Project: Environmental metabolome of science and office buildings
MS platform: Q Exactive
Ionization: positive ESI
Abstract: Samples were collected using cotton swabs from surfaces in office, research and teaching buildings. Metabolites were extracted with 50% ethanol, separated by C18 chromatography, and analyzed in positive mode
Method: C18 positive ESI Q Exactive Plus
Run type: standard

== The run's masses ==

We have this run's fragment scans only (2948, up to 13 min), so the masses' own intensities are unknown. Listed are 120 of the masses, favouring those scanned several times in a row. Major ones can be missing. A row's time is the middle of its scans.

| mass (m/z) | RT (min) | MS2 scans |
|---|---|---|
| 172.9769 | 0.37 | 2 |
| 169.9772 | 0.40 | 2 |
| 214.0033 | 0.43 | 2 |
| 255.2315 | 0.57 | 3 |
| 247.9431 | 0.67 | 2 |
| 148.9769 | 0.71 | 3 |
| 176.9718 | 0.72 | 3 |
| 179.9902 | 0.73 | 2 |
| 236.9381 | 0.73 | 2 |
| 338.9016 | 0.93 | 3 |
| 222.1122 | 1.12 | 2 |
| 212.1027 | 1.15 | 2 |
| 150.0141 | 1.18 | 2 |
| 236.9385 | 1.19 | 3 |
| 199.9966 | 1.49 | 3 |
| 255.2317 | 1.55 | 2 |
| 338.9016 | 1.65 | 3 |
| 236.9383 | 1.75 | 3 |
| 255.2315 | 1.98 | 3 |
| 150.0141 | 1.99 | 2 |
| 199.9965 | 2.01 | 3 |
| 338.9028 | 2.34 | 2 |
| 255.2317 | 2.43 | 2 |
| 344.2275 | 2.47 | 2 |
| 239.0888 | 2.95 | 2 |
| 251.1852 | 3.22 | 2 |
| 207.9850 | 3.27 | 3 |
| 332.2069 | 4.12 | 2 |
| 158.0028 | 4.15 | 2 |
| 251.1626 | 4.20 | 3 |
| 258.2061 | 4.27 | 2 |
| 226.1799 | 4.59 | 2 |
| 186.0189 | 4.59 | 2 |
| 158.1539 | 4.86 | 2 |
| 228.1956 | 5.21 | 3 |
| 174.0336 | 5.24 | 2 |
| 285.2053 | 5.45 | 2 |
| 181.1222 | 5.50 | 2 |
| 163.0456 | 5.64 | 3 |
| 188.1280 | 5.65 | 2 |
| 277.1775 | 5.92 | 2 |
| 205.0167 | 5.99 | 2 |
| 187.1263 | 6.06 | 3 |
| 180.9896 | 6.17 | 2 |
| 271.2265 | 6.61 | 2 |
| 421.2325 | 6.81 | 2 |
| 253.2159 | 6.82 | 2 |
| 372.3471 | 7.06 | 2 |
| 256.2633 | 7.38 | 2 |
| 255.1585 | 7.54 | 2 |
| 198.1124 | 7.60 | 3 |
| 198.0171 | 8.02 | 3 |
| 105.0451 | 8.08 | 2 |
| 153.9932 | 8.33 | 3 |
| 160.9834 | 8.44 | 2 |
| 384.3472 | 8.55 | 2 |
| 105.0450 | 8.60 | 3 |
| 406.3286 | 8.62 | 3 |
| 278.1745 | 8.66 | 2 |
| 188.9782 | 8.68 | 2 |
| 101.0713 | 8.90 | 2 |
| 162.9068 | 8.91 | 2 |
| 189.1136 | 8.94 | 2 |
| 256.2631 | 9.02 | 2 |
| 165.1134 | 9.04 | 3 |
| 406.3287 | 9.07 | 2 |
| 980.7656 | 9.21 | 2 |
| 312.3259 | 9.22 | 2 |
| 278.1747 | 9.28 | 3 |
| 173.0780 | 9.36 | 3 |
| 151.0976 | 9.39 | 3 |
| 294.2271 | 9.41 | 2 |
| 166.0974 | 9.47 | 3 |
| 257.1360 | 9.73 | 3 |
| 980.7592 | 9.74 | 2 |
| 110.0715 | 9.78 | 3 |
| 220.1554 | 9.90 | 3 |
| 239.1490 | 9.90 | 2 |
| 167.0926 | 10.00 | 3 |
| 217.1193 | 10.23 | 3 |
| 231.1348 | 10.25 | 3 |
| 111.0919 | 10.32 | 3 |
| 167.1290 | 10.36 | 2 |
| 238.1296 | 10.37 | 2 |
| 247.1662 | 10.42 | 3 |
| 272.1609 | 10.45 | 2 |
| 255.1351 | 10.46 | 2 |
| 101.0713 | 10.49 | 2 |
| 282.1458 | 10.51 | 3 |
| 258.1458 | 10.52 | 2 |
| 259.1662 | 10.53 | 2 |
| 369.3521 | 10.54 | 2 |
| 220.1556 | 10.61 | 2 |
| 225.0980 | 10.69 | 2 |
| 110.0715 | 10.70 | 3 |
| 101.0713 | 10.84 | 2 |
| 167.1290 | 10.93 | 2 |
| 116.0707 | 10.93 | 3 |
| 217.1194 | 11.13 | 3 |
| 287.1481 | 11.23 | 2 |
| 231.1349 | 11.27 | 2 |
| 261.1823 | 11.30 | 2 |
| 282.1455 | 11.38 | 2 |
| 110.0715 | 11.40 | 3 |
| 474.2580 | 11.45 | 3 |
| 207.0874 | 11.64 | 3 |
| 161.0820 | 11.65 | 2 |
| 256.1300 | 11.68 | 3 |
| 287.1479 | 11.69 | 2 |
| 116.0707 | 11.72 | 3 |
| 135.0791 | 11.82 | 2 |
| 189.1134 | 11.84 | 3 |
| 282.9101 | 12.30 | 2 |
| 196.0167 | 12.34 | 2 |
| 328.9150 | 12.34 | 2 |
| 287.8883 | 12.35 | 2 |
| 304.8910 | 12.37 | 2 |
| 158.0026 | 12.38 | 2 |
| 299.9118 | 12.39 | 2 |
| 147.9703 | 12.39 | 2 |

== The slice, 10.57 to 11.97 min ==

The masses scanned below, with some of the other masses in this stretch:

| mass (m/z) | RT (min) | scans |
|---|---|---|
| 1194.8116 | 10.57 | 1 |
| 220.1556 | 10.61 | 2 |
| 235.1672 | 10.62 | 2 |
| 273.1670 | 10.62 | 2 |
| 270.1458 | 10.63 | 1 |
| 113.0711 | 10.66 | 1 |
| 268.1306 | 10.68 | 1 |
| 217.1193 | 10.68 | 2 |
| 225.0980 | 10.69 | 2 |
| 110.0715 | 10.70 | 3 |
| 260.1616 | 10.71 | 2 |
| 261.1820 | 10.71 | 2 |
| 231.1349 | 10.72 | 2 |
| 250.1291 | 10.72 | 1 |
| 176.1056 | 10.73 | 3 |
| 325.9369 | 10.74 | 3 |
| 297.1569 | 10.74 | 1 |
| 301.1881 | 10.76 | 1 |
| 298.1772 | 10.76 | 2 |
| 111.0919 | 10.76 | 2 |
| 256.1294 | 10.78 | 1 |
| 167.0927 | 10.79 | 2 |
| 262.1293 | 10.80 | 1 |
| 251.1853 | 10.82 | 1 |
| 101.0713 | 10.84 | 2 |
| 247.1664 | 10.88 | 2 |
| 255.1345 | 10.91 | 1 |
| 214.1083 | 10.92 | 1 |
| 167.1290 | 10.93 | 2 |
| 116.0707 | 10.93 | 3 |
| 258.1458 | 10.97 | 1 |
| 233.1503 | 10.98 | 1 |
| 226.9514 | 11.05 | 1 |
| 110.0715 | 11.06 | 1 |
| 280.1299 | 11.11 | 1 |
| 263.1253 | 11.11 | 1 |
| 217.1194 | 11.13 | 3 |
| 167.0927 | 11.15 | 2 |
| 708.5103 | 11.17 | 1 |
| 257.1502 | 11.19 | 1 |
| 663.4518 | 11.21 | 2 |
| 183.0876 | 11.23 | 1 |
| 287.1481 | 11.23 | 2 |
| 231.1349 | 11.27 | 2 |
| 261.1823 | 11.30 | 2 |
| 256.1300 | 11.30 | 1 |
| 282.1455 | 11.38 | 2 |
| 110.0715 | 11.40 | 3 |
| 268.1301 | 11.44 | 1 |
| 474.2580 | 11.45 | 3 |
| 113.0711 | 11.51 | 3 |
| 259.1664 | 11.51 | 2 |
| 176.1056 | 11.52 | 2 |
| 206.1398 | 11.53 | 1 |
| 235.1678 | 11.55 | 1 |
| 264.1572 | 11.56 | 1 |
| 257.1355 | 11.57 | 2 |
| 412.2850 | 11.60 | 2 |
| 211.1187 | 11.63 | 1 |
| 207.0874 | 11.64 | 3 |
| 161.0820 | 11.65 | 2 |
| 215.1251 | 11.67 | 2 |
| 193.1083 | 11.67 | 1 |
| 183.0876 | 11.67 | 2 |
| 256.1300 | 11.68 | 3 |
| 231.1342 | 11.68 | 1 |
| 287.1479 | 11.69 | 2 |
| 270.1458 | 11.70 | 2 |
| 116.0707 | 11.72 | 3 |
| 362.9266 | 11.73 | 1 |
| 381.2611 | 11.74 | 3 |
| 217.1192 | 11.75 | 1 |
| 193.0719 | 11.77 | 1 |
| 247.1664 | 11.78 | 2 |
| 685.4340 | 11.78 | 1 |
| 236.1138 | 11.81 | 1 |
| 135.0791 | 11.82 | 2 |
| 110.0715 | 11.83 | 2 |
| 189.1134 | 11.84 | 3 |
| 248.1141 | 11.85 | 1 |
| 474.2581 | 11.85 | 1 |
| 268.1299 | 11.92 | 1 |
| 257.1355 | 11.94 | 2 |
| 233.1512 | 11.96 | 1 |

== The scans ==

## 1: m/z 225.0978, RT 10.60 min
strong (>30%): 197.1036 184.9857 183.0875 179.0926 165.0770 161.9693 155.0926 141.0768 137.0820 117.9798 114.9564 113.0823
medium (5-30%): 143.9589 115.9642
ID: Ion C9H13N4O3+, likely [M+H]+ of C9H12N4O3; structure open. (p = 0.71).
Fragment ions: m/z 113.0823 C4H9N4+; m/z 137.0820 C6H9N4+; m/z 141.0768 C5H9N4O+; m/z 155.0926 C6H11N4O+; m/z 165.0770 C7H9N4O+; m/z 179.0926 C8H11N4O+; m/z 183.0875 C7H11N4O2+; m/z 197.1036 C8H13N4O2+

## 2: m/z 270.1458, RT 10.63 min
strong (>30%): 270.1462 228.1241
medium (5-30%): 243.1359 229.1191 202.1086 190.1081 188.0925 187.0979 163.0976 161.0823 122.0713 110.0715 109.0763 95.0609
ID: Losses from the precursor: HCN to 243.1359. Fragments with one fitting formula: 161.0823 C8H9N4+, 122.0713 C6H8N3+, 110.0715 C5H8N3+, 109.0763 C6H9N2+, 95.0609 C5H7N2+. Often a marker: 110.0715 (histidine immonium); isomers are possible.

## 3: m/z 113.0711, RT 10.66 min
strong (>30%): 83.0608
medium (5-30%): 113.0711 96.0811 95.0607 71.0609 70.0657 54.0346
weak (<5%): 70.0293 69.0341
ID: Ion C5H9N2O+, likely [M+H]+ of C5H8N2O; structure open. (p = 0.77).
Fragment ions: m/z 54.0346 C3H4N+; m/z 69.0341 C4H5O+; m/z 70.0293 C3H4NO+; m/z 70.0657 C4H8N+; m/z 71.0609 C3H7N2+; m/z 83.0608 C4H7N2+; m/z 95.0607 C5H7N2+; m/z 113.0711 precursor

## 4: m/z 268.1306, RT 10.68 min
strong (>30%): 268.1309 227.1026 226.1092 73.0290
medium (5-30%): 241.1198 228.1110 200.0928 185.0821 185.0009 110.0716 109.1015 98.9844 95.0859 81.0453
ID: Losses from the precursor: HCN to 241.1198. Fragments with one fitting formula: 110.0716 C5H8N3+, 109.1015 C8H13+, 95.0859 C7H11+, 81.0453 C4H5N2+, 73.0290 C3H5O2+. Often a marker: 110.0716 (histidine immonium); isomers are possible.

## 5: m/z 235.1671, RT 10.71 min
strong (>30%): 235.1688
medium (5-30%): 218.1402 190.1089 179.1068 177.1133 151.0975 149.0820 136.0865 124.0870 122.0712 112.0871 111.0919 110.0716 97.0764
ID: Losses from the precursor: NH3 to 218.1402, C2H7N to 190.1089. Candidate ion formulas, none certain: C11H19N6+, score 0.65. If C11H19N6+: assigned product ions: 218.1402 C11H16N5+, 190.1089 C9H12N5+, 151.0975 C7H11N4+, 149.0820 C7H9N4+, 136.0865 C7H10N3+, 124.0870 C6H10N3+, 122.0712 C6H8N3+, 112.0871 C5H10N3+, 111.0919 C6H11N2+, 110.0716 C5H8N3+, 97.0764 C5H9N2+.

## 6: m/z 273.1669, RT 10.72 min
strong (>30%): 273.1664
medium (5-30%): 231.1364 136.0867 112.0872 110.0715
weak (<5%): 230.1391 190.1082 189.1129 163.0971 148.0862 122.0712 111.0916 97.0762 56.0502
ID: Fragments with one fitting formula: 136.0867 C7H10N3+, 122.0712 C6H8N3+, 112.0872 C5H10N3+, 111.0916 C6H11N2+, 110.0715 C5H8N3+, 97.0762 C5H9N2+, 56.0502 C3H6N+. Often a marker: 110.0715 (histidine immonium); isomers are possible.

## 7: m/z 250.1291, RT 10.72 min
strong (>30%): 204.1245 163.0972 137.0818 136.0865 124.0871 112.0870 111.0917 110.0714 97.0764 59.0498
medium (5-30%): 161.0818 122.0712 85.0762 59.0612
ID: Best ion formula, uncertain: C11H16N5O2+. (p = 0.52).
Chance of each structure for C11H15N5O2 [M+H]+: O=C(O)C(Cc1cnc[nH]1)NCCc1cnc[nH]1 (in silico) (15%); not listed (85%)
Fragment ions: m/z 59.0498 C3H7O+; m/z 59.0612 C2H7N2+; m/z 85.0762 C4H9N2+; m/z 97.0764 C5H9N2+; m/z 110.0714 C5H8N3+; m/z 111.0917 C6H11N2+; m/z 112.0870 C5H10N3+; m/z 122.0712 C6H8N3+; m/z 124.0871 C6H10N3+; m/z 136.0865 C7H10N3+; m/z 137.0818 C6H9N4+; m/z 161.0818 C8H9N4+; m/z 163.0972 C8H11N4+; m/z 204.1245 C10H14N5+

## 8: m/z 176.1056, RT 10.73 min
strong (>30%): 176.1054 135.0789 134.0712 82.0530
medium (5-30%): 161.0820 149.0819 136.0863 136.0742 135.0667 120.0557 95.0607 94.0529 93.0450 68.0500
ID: Fragments with one fitting formula: 135.0667 C6H7N4+, 134.0712 C7H8N3+, 120.0557 C6H6N3+, 68.0500 C4H6N+.

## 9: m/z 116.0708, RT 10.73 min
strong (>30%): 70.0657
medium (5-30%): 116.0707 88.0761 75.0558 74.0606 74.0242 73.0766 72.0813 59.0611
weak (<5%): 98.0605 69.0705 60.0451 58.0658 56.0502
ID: Tentatively Proline, O=C(O)C1CCCN1 (C5H9NO2, [M+H]+). (p = 0.64).
Chance of each structure for C5H9NO2 [M+H]+: Proline, O=C(O)C1CCCN1 (64%); 2-(prop-1-enylamino)acetic acid, CC=CNCC(=O)O (5%); not listed (31%)
Fragment ions: m/z 56.0502 C3H6N+; m/z 58.0658 C3H8N+; m/z 60.0451 C2H6NO+; m/z 70.0657 C4H8N+; m/z 72.0813 C4H10N+; m/z 74.0242 C2H4NO2+; m/z 74.0606 C3H8NO+; m/z 88.0761 C4H10NO+; m/z 98.0605 C5H8NO+; m/z 116.0707 precursor

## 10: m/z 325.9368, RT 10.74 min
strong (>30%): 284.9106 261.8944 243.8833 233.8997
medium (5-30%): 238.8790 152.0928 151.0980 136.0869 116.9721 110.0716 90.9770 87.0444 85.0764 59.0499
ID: Reads as inorganic or metal-containing ion. A better scan would help confirm this. (p = 0.78)

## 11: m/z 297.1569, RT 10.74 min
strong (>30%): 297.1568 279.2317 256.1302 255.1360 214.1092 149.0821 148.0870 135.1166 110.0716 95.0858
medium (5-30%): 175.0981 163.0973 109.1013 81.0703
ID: The ion at 149.0821 would be the monomer if this is a proton-bound dimer. Fragments with one fitting formula: 149.0821 C7H9N4+, 148.0870 C8H10N3+, 135.1166 C10H15+, 110.0716 C5H8N3+, 109.1013 C8H13+, 95.0858 C7H11+, 81.0703 C6H9+. Often a marker: 110.0716 (histidine immonium); isomers are possible.

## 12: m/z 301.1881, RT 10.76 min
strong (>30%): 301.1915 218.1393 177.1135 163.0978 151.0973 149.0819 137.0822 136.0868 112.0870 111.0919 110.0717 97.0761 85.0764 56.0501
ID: Ion C14H21N8+, likely [M+H]+ of C14H20N8; structure open. (p = 0.92).
Fragment ions: m/z 56.0501 C3H6N+; m/z 85.0764 C4H9N2+; m/z 97.0761 C5H9N2+; m/z 110.0717 C5H8N3+; m/z 111.0919 C6H11N2+; m/z 112.0870 C5H10N3+; m/z 136.0868 C7H10N3+; m/z 137.0822 C6H9N4+; m/z 149.0819 C7H9N4+; m/z 151.0973 C7H11N4+; m/z 163.0978 C8H11N4+; m/z 301.1915 precursor

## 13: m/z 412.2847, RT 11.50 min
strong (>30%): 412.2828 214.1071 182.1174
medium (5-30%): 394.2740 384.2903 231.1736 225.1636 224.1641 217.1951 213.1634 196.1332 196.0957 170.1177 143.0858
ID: Losses from the precursor: H2O to 394.2740. Fragments with one fitting formula: 170.1177 C9H16NO2+, 143.0858 C11H11+.

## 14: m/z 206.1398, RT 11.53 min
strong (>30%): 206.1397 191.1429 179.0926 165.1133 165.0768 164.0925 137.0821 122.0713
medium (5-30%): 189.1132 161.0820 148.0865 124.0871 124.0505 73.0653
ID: Best ion formula, uncertain: C10H16N5+. (p = 0.68).
Fragment ions: m/z 122.0713 C6H8N3+; m/z 124.0871 C6H10N3+; m/z 137.0821 C6H9N4+; m/z 148.0865 C8H10N3+; m/z 161.0820 C8H9N4+; m/z 164.0925 C7H10N5+; m/z 165.1133 C8H13N4+; m/z 189.1132 C10H13N4+; m/z 206.1397 precursor

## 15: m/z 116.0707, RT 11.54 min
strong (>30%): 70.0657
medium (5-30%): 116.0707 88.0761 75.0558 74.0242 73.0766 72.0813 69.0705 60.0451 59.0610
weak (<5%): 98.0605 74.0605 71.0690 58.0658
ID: Tentatively Proline, O=C(O)C1CCCN1 (C5H9NO2, [M+H]+). (p = 0.64).
Chance of each structure for C5H9NO2 [M+H]+: Proline, O=C(O)C1CCCN1 (64%); 2-(prop-1-enylamino)acetic acid, CC=CNCC(=O)O (5%); not listed (31%)
Fragment ions: m/z 58.0658 C3H8N+; m/z 60.0451 C2H6NO+; m/z 70.0657 C4H8N+; m/z 72.0813 C4H10N+; m/z 74.0242 C2H4NO2+; m/z 74.0605 C3H8NO+; m/z 88.0761 C4H10NO+; m/z 98.0605 C5H8NO+; m/z 116.0707 precursor

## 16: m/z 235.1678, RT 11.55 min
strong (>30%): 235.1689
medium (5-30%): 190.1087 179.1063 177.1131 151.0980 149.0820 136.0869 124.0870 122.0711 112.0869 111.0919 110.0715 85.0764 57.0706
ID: Losses from the precursor: C4H8 to 179.1063. Fragments with one fitting formula: 151.0980 C7H11N4+, 136.0869 C7H10N3+, 124.0870 C6H10N3+, 122.0711 C6H8N3+, 112.0869 C5H10N3+, 110.0715 C5H8N3+, 85.0764 C4H9N2+, 57.0706 C4H9+. Often a marker: 110.0715 (histidine immonium); isomers are possible. Candidate ion formulas, none certain: C10H24ClN4+, score 0.16.

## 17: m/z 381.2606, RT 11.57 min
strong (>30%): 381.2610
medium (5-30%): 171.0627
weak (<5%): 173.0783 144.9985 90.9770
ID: Best ion formula, uncertain: C20H38NaO5+. (p = 0.57).
Fragment ions: m/z 171.0627 C6H12NaO4+; m/z 173.0783 C6H14NaO4+; m/z 381.2610 precursor

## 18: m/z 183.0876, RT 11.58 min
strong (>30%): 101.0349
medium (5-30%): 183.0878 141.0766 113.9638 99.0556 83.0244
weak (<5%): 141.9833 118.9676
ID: Best ion formula, uncertain: C7H11N4O2+. (p = 0.56).
Fragment ions: m/z 83.0244 C3H3N2O+; m/z 99.0556 C4H7N2O+; m/z 101.0349 C3H5N2O2+; m/z 141.0766 C5H9N4O+; m/z 183.0878 precursor

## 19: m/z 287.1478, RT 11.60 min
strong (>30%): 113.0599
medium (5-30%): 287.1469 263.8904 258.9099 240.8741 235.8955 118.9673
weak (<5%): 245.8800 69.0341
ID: Tentatively C=C(C)C(=O)OCCOCCOCCOC(=O)C(=C)C (C14H22O6, [M+H]+). A better scan would help confirm this. (p = 0.60).
Chance of each structure for C14H22O6 [M+H]+: C=C(C)C(=O)OCCOCCOCCOC(=O)C(=C)C (60%); not listed (40%)
Fragment ions: m/z 69.0341 C4H5O+; m/z 113.0599 C6H9O2+; m/z 287.1469 precursor

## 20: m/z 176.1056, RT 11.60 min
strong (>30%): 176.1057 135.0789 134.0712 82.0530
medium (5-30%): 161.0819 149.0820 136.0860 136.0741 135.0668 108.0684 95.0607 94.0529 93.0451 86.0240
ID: Fragments with one fitting formula: 135.0668 C6H7N4+, 134.0712 C7H8N3+.

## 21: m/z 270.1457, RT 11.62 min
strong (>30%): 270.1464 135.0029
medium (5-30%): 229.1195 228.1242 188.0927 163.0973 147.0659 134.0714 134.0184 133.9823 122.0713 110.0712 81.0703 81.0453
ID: Fragments with one fitting formula: 134.0714 C7H8N3+, 122.0713 C6H8N3+, 110.0712 C5H8N3+, 81.0703 C6H9+, 81.0453 C4H5N2+.

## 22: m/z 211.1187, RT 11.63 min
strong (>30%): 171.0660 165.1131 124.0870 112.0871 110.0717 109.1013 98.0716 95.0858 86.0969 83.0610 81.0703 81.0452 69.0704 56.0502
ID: Best ion formula, uncertain: C9H15N4O2+. (p = 0.75).
Fragment ions: m/z 56.0502 C3H6N+; m/z 69.0704 C5H9+; m/z 81.0452 C4H5N2+; m/z 81.0703 C6H9+; m/z 83.0610 C4H7N2+; m/z 86.0969 C5H12N+; m/z 95.0858 C7H11+; m/z 98.0716 C4H8N3+; m/z 110.0717 C5H8N3+; m/z 112.0871 C5H10N3+; m/z 124.0870 C6H10N3+; m/z 165.1131 C8H13N4+

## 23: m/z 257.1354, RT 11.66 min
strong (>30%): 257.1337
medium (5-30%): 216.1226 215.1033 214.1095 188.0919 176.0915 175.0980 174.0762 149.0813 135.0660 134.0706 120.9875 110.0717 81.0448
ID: Fragments with one fitting formula: 149.0813 C6H13O4+, 110.0717 C5H8N3+, 81.0448 C4H5N2+. Often a marker: 110.0717 (histidine immonium); isomers are possible.

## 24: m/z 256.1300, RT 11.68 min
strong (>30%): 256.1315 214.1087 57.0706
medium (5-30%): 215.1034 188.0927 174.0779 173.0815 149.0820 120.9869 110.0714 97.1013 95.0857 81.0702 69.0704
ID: Losses from the precursor: C6H10O4 to 110.0714. Fragments with one fitting formula: 174.0779 C8H8N5+, 110.0714 C5H8N3+, 97.1013 C7H13+, 95.0857 C7H11+, 81.0702 C6H9+, 69.0704 C5H9+, 57.0706 C4H9+. Often a marker: 110.0714 (histidine immonium); isomers are possible.

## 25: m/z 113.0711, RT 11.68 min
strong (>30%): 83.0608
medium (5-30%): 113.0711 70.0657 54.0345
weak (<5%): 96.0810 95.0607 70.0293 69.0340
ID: Ion C5H9N2O+, likely [M+H]+ of C5H8N2O; structure open. (p = 0.86).
Fragment ions: m/z 54.0345 C3H4N+; m/z 69.0340 C4H5O+; m/z 70.0293 C3H4NO+; m/z 70.0657 C4H8N+; m/z 83.0608 C4H7N2+; m/z 95.0607 C5H7N2+; m/z 113.0711 precursor

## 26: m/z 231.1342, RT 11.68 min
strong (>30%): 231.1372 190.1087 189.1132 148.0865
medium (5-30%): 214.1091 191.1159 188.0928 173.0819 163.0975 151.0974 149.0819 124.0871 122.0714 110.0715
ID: Losses from the precursor: NH3 to 214.1091. Fragments with one fitting formula: 148.0865 C8H10N3+, 124.0871 C6H10N3+, 122.0714 C6H8N3+, 110.0715 C5H8N3+. Often a marker: 110.0715 (histidine immonium); isomers are possible.

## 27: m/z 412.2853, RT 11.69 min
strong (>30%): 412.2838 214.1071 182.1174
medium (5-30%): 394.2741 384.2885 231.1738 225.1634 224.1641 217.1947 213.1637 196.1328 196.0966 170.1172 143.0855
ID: Composition C26H38NO3+; not identified further. (p = 0.99). Likely class: Prenol lipids.
Fragment ions: m/z 143.0855 C11H11+; m/z 170.1172 C9H16NO2+; m/z 182.1174 C10H16NO2+; m/z 196.0966 C10H14NO3+; m/z 196.1328 C11H18NO2+; m/z 213.1637 C16H21+; m/z 217.1947 C16H25+; m/z 224.1641 C13H22NO2+; m/z 225.1634 C17H21+; m/z 231.1738 C16H23O+; m/z 394.2741 C26H36NO2+; m/z 412.2838 precursor

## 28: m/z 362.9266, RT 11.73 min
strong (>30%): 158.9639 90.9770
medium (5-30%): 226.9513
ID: Reads as salt cluster ion. (p = 0.94)

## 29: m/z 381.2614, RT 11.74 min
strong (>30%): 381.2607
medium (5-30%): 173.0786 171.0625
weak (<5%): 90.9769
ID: Best ion formula, uncertain: C20H38NaO5+. (p = 0.67).
Fragment ions: m/z 171.0625 C6H12NaO4+; m/z 173.0786 C6H14NaO4+; m/z 381.2607 precursor

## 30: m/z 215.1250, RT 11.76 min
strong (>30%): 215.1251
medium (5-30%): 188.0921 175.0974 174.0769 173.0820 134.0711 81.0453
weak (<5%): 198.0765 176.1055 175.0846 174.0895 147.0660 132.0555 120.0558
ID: Fragments with one fitting formula: 134.0711 C7H8N3+, 120.0558 C6H6N3+.

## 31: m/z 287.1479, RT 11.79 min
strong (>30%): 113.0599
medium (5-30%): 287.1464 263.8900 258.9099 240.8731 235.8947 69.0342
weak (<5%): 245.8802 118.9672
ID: Tentatively C=C(C)C(=O)OCCOCCOCCOC(=O)C(=C)C (C14H22O6, [M+H]+). A better scan would help confirm this. (p = 0.63).
Chance of each structure for C14H22O6 [M+H]+: C=C(C)C(=O)OCCOCCOCCOC(=O)C(=C)C (63%); not listed (37%)
Fragment ions: m/z 69.0342 C4H5O+; m/z 113.0599 C6H9O2+; m/z 287.1464 precursor

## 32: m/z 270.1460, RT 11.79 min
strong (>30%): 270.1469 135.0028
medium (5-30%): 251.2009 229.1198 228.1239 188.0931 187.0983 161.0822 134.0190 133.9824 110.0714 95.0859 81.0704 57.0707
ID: Fragments with one fitting formula: 161.0822 C8H9N4+, 110.0714 C5H8N3+, 95.0859 C7H11+, 81.0704 C6H9+.

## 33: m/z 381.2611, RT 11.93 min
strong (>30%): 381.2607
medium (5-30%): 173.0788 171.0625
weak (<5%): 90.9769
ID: Best ion formula, uncertain: C20H38NaO5+. (p = 0.67).
Fragment ions: m/z 171.0625 C6H12NaO4+; m/z 173.0788 C6H14NaO4+; m/z 381.2607 precursor

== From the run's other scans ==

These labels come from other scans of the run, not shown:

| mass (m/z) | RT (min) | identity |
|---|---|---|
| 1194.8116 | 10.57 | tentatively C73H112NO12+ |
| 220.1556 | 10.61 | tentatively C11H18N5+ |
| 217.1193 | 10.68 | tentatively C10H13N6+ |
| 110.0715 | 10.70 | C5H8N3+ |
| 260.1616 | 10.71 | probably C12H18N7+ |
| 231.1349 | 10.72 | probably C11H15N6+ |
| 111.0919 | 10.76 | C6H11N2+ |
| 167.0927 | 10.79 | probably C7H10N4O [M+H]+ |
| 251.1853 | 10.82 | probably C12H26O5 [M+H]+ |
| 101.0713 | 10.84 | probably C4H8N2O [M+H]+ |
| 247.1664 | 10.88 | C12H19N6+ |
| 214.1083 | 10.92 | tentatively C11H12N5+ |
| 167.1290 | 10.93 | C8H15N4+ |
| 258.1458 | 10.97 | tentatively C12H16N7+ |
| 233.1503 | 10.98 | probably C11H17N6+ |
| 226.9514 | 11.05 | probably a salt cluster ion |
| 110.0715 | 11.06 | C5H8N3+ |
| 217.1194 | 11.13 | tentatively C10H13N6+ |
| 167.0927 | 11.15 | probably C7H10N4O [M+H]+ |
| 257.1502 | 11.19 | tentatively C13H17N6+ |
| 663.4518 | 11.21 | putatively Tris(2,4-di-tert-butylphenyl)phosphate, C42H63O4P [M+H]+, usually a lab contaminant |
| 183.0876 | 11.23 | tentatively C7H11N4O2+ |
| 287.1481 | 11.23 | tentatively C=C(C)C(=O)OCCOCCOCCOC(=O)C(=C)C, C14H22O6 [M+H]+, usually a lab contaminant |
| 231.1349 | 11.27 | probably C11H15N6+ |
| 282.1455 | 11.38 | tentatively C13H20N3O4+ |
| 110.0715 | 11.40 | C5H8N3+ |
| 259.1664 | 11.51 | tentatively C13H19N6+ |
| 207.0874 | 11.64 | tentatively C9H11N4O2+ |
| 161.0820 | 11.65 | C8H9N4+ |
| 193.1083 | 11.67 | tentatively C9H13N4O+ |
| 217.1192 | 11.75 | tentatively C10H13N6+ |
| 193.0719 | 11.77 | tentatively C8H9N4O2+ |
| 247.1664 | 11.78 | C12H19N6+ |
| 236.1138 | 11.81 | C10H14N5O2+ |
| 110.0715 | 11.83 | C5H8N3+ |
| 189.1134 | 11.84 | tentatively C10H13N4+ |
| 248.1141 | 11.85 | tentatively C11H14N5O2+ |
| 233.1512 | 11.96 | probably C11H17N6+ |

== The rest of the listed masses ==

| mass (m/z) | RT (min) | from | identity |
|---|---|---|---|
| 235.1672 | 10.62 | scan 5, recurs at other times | unknown (perhaps background, or a peak's tail) |
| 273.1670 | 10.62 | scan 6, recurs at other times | unknown (perhaps background, or a peak's tail) |
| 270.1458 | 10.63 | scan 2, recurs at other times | unknown (perhaps background, or a peak's tail) |
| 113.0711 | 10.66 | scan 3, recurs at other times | probably C5H8N2O [M+H]+ (perhaps background, or a peak's tail) |
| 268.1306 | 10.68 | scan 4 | unknown |
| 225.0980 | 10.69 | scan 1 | probably C9H12N4O3 [M+H]+ |
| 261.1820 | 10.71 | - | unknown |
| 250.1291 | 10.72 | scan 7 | tentatively C11H16N5O2+ |
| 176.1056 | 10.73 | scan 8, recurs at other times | unknown (perhaps background, or a peak's tail) |
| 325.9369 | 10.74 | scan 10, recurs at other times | probably an inorganic or metal-containing ion (perhaps background, or a peak's tail) |
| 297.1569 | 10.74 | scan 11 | unknown |
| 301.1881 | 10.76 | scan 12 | probably C14H20N8 [M+H]+ |
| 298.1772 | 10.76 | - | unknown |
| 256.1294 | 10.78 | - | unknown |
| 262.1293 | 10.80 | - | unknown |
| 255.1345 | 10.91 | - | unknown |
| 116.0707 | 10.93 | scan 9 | tentatively Proline, C5H9NO2 [M+H]+ |
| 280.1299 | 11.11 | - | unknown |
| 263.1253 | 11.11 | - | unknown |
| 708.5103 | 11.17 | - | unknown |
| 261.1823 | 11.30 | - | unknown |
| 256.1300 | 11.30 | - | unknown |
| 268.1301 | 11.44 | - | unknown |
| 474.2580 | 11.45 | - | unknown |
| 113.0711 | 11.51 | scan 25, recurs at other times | probably C5H8N2O [M+H]+ (perhaps background, or a peak's tail) |
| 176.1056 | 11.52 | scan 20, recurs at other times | unknown (perhaps background, or a peak's tail) |
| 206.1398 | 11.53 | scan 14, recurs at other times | tentatively C10H16N5+ (perhaps background, or a peak's tail) |
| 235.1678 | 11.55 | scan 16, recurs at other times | unknown (perhaps background, or a peak's tail) |
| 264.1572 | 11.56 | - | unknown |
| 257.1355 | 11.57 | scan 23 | unknown |
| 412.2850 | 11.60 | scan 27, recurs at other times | C26H38NO3+ (perhaps background, or a peak's tail) |
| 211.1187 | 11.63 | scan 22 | tentatively C9H15N4O2+ |
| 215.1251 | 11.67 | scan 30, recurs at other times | unknown (perhaps background, or a peak's tail) |
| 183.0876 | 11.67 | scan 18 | tentatively C7H11N4O2+ |
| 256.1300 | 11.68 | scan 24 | unknown |
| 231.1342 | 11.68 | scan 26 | unknown |
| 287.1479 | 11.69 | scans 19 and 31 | tentatively C=C(C)C(=O)OCCOCCOCCOC(=O)C(=C)C, C14H22O6 [M+H]+, usually a lab contaminant |
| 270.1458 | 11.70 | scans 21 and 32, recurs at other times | unknown (perhaps background, or a peak's tail) |
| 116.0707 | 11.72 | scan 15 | tentatively Proline, C5H9NO2 [M+H]+ |
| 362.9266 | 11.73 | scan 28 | probably a salt cluster ion |
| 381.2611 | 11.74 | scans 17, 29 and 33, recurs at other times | tentatively C20H38NaO5+ (perhaps background, or a peak's tail) |
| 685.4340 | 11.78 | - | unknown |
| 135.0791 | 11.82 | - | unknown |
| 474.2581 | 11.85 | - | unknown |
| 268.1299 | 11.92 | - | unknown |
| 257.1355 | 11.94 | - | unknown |